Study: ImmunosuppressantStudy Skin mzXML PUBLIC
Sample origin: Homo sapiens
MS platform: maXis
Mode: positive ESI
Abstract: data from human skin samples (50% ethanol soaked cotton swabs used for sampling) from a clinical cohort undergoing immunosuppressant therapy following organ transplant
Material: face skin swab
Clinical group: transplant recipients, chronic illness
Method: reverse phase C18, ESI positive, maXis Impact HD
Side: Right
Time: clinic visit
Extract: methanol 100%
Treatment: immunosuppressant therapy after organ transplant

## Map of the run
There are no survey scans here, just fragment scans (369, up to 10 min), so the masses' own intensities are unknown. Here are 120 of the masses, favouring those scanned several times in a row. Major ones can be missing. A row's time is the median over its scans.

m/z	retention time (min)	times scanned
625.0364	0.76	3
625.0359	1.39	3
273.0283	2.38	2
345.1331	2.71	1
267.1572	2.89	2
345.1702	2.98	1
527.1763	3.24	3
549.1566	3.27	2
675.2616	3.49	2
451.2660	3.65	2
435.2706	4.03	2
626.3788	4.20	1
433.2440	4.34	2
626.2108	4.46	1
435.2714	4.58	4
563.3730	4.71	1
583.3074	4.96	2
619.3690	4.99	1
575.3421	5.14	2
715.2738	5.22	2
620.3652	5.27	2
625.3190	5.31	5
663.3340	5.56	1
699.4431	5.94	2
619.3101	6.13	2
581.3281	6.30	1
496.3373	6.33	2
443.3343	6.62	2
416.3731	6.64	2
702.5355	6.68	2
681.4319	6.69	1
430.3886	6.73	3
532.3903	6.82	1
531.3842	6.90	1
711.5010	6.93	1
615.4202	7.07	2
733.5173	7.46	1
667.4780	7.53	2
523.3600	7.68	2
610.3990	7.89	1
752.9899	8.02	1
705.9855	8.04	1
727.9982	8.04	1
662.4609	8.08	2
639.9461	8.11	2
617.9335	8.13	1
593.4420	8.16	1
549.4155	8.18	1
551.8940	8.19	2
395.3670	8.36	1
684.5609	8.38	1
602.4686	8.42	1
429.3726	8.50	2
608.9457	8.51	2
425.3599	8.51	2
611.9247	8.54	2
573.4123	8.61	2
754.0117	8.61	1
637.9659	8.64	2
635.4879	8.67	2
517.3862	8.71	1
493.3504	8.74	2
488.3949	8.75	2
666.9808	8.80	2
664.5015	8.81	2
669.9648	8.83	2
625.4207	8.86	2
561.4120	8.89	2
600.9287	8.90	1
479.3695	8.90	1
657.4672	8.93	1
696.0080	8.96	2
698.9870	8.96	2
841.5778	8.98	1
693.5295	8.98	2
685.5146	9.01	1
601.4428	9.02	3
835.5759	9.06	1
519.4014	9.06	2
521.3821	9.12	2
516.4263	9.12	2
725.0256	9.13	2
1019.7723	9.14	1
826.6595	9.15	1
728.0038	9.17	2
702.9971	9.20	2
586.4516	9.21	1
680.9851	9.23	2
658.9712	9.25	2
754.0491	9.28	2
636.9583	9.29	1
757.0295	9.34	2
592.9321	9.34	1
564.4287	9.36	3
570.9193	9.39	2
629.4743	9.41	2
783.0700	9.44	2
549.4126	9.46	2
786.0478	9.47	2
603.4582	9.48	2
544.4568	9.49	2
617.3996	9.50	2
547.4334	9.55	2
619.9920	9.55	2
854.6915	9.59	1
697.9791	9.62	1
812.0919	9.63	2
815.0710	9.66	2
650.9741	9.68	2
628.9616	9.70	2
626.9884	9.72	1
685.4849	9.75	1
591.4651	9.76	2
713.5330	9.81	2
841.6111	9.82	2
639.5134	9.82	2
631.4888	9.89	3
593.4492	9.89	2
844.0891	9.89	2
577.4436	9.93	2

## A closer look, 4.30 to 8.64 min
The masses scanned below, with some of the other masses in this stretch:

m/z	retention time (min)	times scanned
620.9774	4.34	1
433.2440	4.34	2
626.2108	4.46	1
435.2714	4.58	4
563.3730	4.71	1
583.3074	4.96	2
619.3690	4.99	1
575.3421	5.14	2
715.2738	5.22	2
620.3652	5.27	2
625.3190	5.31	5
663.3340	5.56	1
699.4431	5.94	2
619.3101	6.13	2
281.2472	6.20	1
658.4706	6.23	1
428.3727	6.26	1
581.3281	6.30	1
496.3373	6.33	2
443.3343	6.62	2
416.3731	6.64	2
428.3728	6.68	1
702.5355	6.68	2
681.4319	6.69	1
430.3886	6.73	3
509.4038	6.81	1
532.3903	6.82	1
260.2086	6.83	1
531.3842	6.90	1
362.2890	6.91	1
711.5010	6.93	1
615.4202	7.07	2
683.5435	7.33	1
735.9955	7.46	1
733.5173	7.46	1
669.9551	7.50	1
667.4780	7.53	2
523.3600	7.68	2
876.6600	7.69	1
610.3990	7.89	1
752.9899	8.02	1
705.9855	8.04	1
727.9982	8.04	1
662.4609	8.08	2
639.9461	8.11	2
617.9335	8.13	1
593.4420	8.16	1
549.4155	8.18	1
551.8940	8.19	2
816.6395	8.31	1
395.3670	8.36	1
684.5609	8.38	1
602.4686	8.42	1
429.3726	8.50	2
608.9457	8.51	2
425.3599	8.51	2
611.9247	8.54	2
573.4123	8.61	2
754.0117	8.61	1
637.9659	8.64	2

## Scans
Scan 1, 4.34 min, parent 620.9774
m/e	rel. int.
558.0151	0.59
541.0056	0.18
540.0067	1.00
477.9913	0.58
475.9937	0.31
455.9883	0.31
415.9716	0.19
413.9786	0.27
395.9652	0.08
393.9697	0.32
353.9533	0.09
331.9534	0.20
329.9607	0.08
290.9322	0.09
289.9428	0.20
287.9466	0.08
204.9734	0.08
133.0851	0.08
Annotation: Likely inorganic or metal-containing ion.

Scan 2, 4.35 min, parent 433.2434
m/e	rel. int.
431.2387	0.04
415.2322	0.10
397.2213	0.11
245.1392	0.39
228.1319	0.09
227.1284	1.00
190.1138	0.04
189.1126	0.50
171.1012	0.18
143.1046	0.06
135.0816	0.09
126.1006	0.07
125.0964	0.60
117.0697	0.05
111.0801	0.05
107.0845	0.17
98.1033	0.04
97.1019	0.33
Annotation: Ion formula probably C21H37O9+.
Annotated peaks:
97.1019 = C7H13+
111.0801 = C7H11O+
117.0697 = C9H9+
125.0964 = C8H13O+
171.1012 = C9H15O3+
189.1126 = C9H17O4+
227.1284 = C12H19O4+
245.1392 = C12H21O5+
397.2213 = C21H33O7+
415.2322 = C21H35O8+

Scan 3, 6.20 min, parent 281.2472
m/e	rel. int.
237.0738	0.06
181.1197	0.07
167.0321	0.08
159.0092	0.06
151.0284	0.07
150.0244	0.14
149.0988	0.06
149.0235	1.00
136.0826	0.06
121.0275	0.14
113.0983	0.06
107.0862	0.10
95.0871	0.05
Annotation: Composition C18H33O2+; not identified further. This scan alone may not settle the call. Some main peaks are unassigned, so the spectrum may be mixed.

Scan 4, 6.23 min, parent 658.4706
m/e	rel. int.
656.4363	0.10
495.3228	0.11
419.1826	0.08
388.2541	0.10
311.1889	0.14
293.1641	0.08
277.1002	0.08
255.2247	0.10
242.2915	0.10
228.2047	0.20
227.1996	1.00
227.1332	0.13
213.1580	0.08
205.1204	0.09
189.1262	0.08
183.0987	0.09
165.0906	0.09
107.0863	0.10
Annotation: Low-mass fragments fit 107.0863 C8H11+.

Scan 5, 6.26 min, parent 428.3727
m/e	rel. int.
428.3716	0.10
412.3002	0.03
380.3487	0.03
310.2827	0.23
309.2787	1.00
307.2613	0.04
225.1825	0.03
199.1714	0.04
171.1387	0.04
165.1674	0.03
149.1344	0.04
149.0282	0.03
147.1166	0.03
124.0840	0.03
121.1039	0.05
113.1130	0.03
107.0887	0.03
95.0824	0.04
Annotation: Composition C25H50NO4+; not identified further. This scan alone may not settle the call.
Structure candidates for C25H50NO4 [M]+, most likely first:
CCCCCCCCC=CCCCCCCCC(=O)OCC[N+](C)(CCO)CCO (0.31)
CCCCCCCCC=CCCCCCCCC(=O)OCC[N+](C)(C)CC(O)CO (0.03)
not listed (0.66)
Annotated peaks:
171.1387 = C10H19O2+
309.2787 = C20H37O2+
428.3716 = C25H50NO4+ (precursor)

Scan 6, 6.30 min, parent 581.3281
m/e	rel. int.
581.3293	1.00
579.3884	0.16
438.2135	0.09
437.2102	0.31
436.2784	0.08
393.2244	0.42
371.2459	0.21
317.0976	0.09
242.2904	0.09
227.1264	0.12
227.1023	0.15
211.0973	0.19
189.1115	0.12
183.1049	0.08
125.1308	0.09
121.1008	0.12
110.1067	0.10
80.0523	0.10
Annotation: Ion formula probably C29H50NaO10+. This scan alone may not settle the call.

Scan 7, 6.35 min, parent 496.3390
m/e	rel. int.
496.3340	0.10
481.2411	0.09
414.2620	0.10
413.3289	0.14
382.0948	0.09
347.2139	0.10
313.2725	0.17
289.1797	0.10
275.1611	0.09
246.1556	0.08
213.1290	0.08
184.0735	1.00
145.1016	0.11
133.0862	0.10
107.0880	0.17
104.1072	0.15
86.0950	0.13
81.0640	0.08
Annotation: LPC 16:0, C24H50NO7P, [M+H]+; lysophosphatidylcholine by its class-specific fragments.
Annotated peaks:
104.1072 = C5H14NO+
145.1016 = C11H13+
184.0735 = C5H15NO4P+
313.2725 = C19H37O3+
414.2620 = C18H41NO7P+

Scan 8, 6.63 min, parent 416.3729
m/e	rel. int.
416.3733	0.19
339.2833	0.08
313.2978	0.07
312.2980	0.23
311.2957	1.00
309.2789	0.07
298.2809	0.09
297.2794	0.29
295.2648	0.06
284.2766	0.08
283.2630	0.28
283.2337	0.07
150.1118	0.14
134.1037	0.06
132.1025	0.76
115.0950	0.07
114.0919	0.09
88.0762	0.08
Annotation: Tentatively CCCCCCCCCCCCCCCCCC(=O)OCCN(CCO)CCO or a related isomer (C24H49NO4, [M+H]+).
Annotated peaks:
88.0762 = C4H10NO+
114.0919 = C6H12NO+
132.1025 = C6H14NO2+
150.1118 = C6H16NO3+
283.2630 = C18H35O2+
297.2794 = C19H37O2+
311.2957 = C20H39O2+
416.3733 = C24H50NO4+ (precursor)

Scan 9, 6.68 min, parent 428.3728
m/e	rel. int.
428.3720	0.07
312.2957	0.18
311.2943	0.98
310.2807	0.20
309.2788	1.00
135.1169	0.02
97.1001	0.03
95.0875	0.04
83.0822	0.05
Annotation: Ion C25H50NO4+, likely [M]+ of C25H50NO4; structure open. This scan alone may not settle the call.
Structure candidates for C25H50NO4 [M]+, most likely first:
CCCCCCCCC=CCCCCCCCC(=O)OCC[N+](C)(CCO)CCO (0.47)
not listed (0.53)
Annotated peaks:
309.2788 = C20H37O2+
311.2943 = C20H39O2+
428.3720 = C25H50NO4+ (precursor)

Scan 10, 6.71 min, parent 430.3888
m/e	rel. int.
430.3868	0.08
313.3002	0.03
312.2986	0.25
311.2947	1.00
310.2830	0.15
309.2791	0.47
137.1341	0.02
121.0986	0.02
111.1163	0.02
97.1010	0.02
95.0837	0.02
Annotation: Tentatively bis(2-hydroxyethyl)-methyl-(2-octadecanoyloxyethyl)azanium, CCCCCCCCCCCCCCCCCC(=O)OCC[N+](C)(CCO)CCO or a related isomer (C25H52NO4, [M]+). This scan alone may not settle the call.
Annotated peaks:
311.2947 = C20H39O2+
430.3868 = C25H52NO4+ (precursor)

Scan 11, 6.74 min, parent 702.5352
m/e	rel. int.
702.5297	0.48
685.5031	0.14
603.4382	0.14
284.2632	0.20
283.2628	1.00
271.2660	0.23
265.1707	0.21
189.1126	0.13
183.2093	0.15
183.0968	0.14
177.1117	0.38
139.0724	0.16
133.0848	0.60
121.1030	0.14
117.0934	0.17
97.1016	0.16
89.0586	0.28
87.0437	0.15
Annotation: Composition C35H76NO12+; not identified further. This scan alone may not settle the call.

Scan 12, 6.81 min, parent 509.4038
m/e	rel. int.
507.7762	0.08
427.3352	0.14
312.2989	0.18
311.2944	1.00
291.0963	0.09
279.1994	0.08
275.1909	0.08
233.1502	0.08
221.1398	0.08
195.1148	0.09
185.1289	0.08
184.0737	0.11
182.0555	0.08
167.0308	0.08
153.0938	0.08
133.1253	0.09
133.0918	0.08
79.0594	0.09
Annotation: Ion formula probably C27H57O8+. This ion alone may not settle the call. Some main peaks are unassigned, so the spectrum may be mixed.

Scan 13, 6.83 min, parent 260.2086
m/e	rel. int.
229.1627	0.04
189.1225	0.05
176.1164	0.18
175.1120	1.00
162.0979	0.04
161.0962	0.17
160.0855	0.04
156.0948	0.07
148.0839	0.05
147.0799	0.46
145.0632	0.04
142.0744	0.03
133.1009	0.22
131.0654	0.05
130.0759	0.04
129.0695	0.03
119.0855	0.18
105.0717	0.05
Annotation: Unknown.

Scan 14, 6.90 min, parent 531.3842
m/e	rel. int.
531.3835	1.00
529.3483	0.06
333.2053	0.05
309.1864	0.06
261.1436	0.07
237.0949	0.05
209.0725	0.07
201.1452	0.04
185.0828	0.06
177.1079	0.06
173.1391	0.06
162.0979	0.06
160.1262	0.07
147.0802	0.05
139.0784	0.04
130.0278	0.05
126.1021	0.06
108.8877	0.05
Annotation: Ion formula probably C27H56NaO8+. This ion alone may not settle the call.

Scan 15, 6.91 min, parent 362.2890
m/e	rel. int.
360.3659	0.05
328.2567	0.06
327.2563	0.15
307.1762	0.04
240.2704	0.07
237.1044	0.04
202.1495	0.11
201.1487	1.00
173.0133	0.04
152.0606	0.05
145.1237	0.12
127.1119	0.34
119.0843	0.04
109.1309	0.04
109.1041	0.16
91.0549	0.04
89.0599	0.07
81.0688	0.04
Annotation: Low-mass fragments fit 89.0599 C4H9O2+. Ranked ion formulas (unconfirmed): C19H40NO5+ 0.20.

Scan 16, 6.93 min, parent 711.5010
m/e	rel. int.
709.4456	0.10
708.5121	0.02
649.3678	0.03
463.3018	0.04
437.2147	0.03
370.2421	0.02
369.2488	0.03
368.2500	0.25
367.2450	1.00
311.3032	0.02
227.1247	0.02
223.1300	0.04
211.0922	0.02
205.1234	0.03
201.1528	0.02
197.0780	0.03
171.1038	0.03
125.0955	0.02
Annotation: Ion formula probably C38H72NaO10+.
Annotated peaks:
223.1300 = C11H20NaO3+
367.2450 = C19H36NaO5+

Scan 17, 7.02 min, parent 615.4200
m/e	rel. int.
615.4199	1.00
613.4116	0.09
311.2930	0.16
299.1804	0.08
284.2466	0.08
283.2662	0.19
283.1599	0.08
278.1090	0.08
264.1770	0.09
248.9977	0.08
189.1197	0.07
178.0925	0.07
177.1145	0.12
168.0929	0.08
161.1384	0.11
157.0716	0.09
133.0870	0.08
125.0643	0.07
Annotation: Low-mass fragments fit 133.0870 C6H13O3+. Possible markers: 133.0870 (polyethylene glycol unit).

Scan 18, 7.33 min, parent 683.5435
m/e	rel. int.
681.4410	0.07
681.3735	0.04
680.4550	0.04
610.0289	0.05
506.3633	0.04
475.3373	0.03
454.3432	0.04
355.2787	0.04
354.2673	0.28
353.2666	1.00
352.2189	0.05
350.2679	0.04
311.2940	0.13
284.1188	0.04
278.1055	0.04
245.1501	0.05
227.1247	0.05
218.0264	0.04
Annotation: Ion formula probably C38H76NaO8+. This scan alone may not settle the call.
Annotated peaks:
227.1247 = C10H20NaO4+
311.2940 = C20H39O2+

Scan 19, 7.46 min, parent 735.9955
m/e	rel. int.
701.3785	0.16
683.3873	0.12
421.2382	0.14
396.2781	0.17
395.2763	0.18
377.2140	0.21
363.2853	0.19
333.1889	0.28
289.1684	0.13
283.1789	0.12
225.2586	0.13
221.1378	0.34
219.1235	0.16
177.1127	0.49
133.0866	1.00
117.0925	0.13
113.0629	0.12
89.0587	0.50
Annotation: Low-mass fragments fit 133.0866 C6H13O3+. Possible markers: 133.0866 (polyethylene glycol unit).

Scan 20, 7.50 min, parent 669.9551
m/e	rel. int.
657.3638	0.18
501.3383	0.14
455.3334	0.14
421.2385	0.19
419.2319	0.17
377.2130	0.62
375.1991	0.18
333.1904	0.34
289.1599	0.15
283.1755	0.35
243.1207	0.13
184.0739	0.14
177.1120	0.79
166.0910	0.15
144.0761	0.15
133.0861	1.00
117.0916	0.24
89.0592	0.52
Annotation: Low-mass fragments fit 144.0761 C5H10N3O2+, 117.0916 C6H13O2+, 89.0592 C4H9O2+. Possible markers: 89.0592 (polyethylene glycol unit).

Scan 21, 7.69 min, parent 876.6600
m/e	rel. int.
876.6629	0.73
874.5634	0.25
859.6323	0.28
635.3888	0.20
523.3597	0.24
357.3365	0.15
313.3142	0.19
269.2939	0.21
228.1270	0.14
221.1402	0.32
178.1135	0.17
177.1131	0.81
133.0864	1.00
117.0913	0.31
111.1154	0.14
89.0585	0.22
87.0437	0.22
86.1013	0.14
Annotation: Composition C44H94NO15+; not identified further.
Annotated peaks:
87.0437 = C4H7O2+
117.0913 = C6H13O2+
133.0864 = C6H13O3+
177.1131 = C8H17O4+
221.1402 = C13H19NO2+•
357.3365 = C22H45O3+
635.3888 = C28H59O15+
859.6323 = C44H91O15+
876.6629 = C44H94NO15+ (precursor)

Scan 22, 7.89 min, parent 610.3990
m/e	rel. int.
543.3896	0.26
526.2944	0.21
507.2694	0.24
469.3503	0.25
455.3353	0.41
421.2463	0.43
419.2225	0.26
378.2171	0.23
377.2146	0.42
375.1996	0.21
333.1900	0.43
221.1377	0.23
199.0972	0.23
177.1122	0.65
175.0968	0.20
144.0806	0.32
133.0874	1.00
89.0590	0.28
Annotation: Low-mass fragments fit 144.0806 C10H10N+, 89.0590 C4H9O2+. Possible markers: 89.0590 (polyethylene glycol unit).

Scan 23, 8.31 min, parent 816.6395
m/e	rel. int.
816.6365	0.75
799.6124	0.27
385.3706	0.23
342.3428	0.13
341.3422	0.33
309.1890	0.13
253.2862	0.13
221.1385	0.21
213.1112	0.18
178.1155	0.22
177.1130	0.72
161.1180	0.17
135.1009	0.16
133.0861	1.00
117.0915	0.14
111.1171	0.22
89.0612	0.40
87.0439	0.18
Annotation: Composition C42H90NO13+; not identified further.
Annotated peaks:
87.0439 = C4H7O2+
111.1171 = C8H15+
117.0915 = C6H13O2+
133.0861 = C6H13O3+
135.1009 = C6H15O3+
161.1180 = C8H17O3+
177.1130 = C8H17O4+
213.1112 = C11H17O4+
221.1385 = C10H21O5+
309.1890 = C14H29O7+
341.3422 = C22H45O2+
385.3706 = C27H47N+•
799.6124 = C42H87O13+
816.6365 = C42H90NO13+ (precursor)

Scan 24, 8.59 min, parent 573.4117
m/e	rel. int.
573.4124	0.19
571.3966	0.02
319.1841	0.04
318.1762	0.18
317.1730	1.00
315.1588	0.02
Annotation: Ion C33H58NaO6+, likely [M+Na]+ of C33H58O6; structure open.
Annotated peaks:
317.1730 = C17H26NaO4+
573.4124 = C33H58NaO6+ (precursor)

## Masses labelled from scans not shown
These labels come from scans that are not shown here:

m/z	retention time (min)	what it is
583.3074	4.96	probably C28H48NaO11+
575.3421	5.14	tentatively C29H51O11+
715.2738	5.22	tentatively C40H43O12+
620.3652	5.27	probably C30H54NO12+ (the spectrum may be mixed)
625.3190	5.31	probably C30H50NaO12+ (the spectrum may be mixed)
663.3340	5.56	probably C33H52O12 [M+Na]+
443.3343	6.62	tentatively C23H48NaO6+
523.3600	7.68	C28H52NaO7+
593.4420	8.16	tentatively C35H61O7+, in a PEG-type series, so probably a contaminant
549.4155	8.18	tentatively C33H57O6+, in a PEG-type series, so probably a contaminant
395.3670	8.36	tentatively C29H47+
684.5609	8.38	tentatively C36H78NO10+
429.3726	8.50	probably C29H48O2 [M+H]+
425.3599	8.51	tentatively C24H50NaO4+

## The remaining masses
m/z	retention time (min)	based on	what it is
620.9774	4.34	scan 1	probably an inorganic or metal-containing ion
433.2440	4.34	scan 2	tentatively C21H37O9+
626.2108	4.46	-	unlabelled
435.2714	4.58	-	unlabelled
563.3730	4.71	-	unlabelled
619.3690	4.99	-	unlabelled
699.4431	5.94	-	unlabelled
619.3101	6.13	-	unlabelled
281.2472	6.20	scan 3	probably C18H33O2+ (the spectrum may be mixed)
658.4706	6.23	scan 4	unlabelled
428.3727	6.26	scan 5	probably C25H50NO4+
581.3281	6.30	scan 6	tentatively C29H50NaO10+
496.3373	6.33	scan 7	LPC 16:0, C24H50NO7P [M+H]+
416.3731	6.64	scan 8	tentatively CCCCCCCCCCCCCCCCCC(=O)OCCN(CCO)CCO or an isomer, C24H49NO4 [M+H]+, usually a lab contaminant
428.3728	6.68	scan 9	probably C25H50NO4 [M]+
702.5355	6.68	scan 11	probably C35H76NO12+
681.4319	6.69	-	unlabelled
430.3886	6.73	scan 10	tentatively bis(2-hydroxyethyl)-methyl-(2-octadecanoyloxyethyl)azanium or an isomer, C25H52NO4 [M]+, usually a lab contaminant
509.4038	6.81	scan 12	tentatively C27H57O8+ (the spectrum may be mixed)
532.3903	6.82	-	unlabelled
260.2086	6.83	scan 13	unlabelled
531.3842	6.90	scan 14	tentatively C27H56NaO8+
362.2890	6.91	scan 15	unlabelled
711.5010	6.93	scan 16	tentatively C38H72NaO10+
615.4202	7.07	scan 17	unlabelled
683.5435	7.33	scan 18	tentatively C38H76NaO8+
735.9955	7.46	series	likely a PEG-type polymer or detergent, in a series with steps of C2H4O
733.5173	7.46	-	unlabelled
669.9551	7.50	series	likely a PEG-type polymer or detergent, in a series with steps of C2H4O
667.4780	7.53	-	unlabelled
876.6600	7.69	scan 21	C44H94NO15+
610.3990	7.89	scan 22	unlabelled
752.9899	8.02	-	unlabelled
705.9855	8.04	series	likely a PEG-type polymer or detergent, in a series with steps of C2H4O
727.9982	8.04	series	likely a PEG-type polymer or detergent, in a series with steps of C2H4O
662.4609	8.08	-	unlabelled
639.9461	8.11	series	likely a PEG-type polymer or detergent, in a series with steps of C2H4O
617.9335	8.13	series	likely a PEG-type polymer or detergent, in a series with steps of C2H4O
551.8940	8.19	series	likely a PEG-type polymer or detergent, in a series with steps of C2H4O
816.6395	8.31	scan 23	C42H90NO13+
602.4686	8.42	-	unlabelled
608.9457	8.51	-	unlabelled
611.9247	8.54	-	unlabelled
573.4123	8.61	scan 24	probably C33H58O6 [M+Na]+
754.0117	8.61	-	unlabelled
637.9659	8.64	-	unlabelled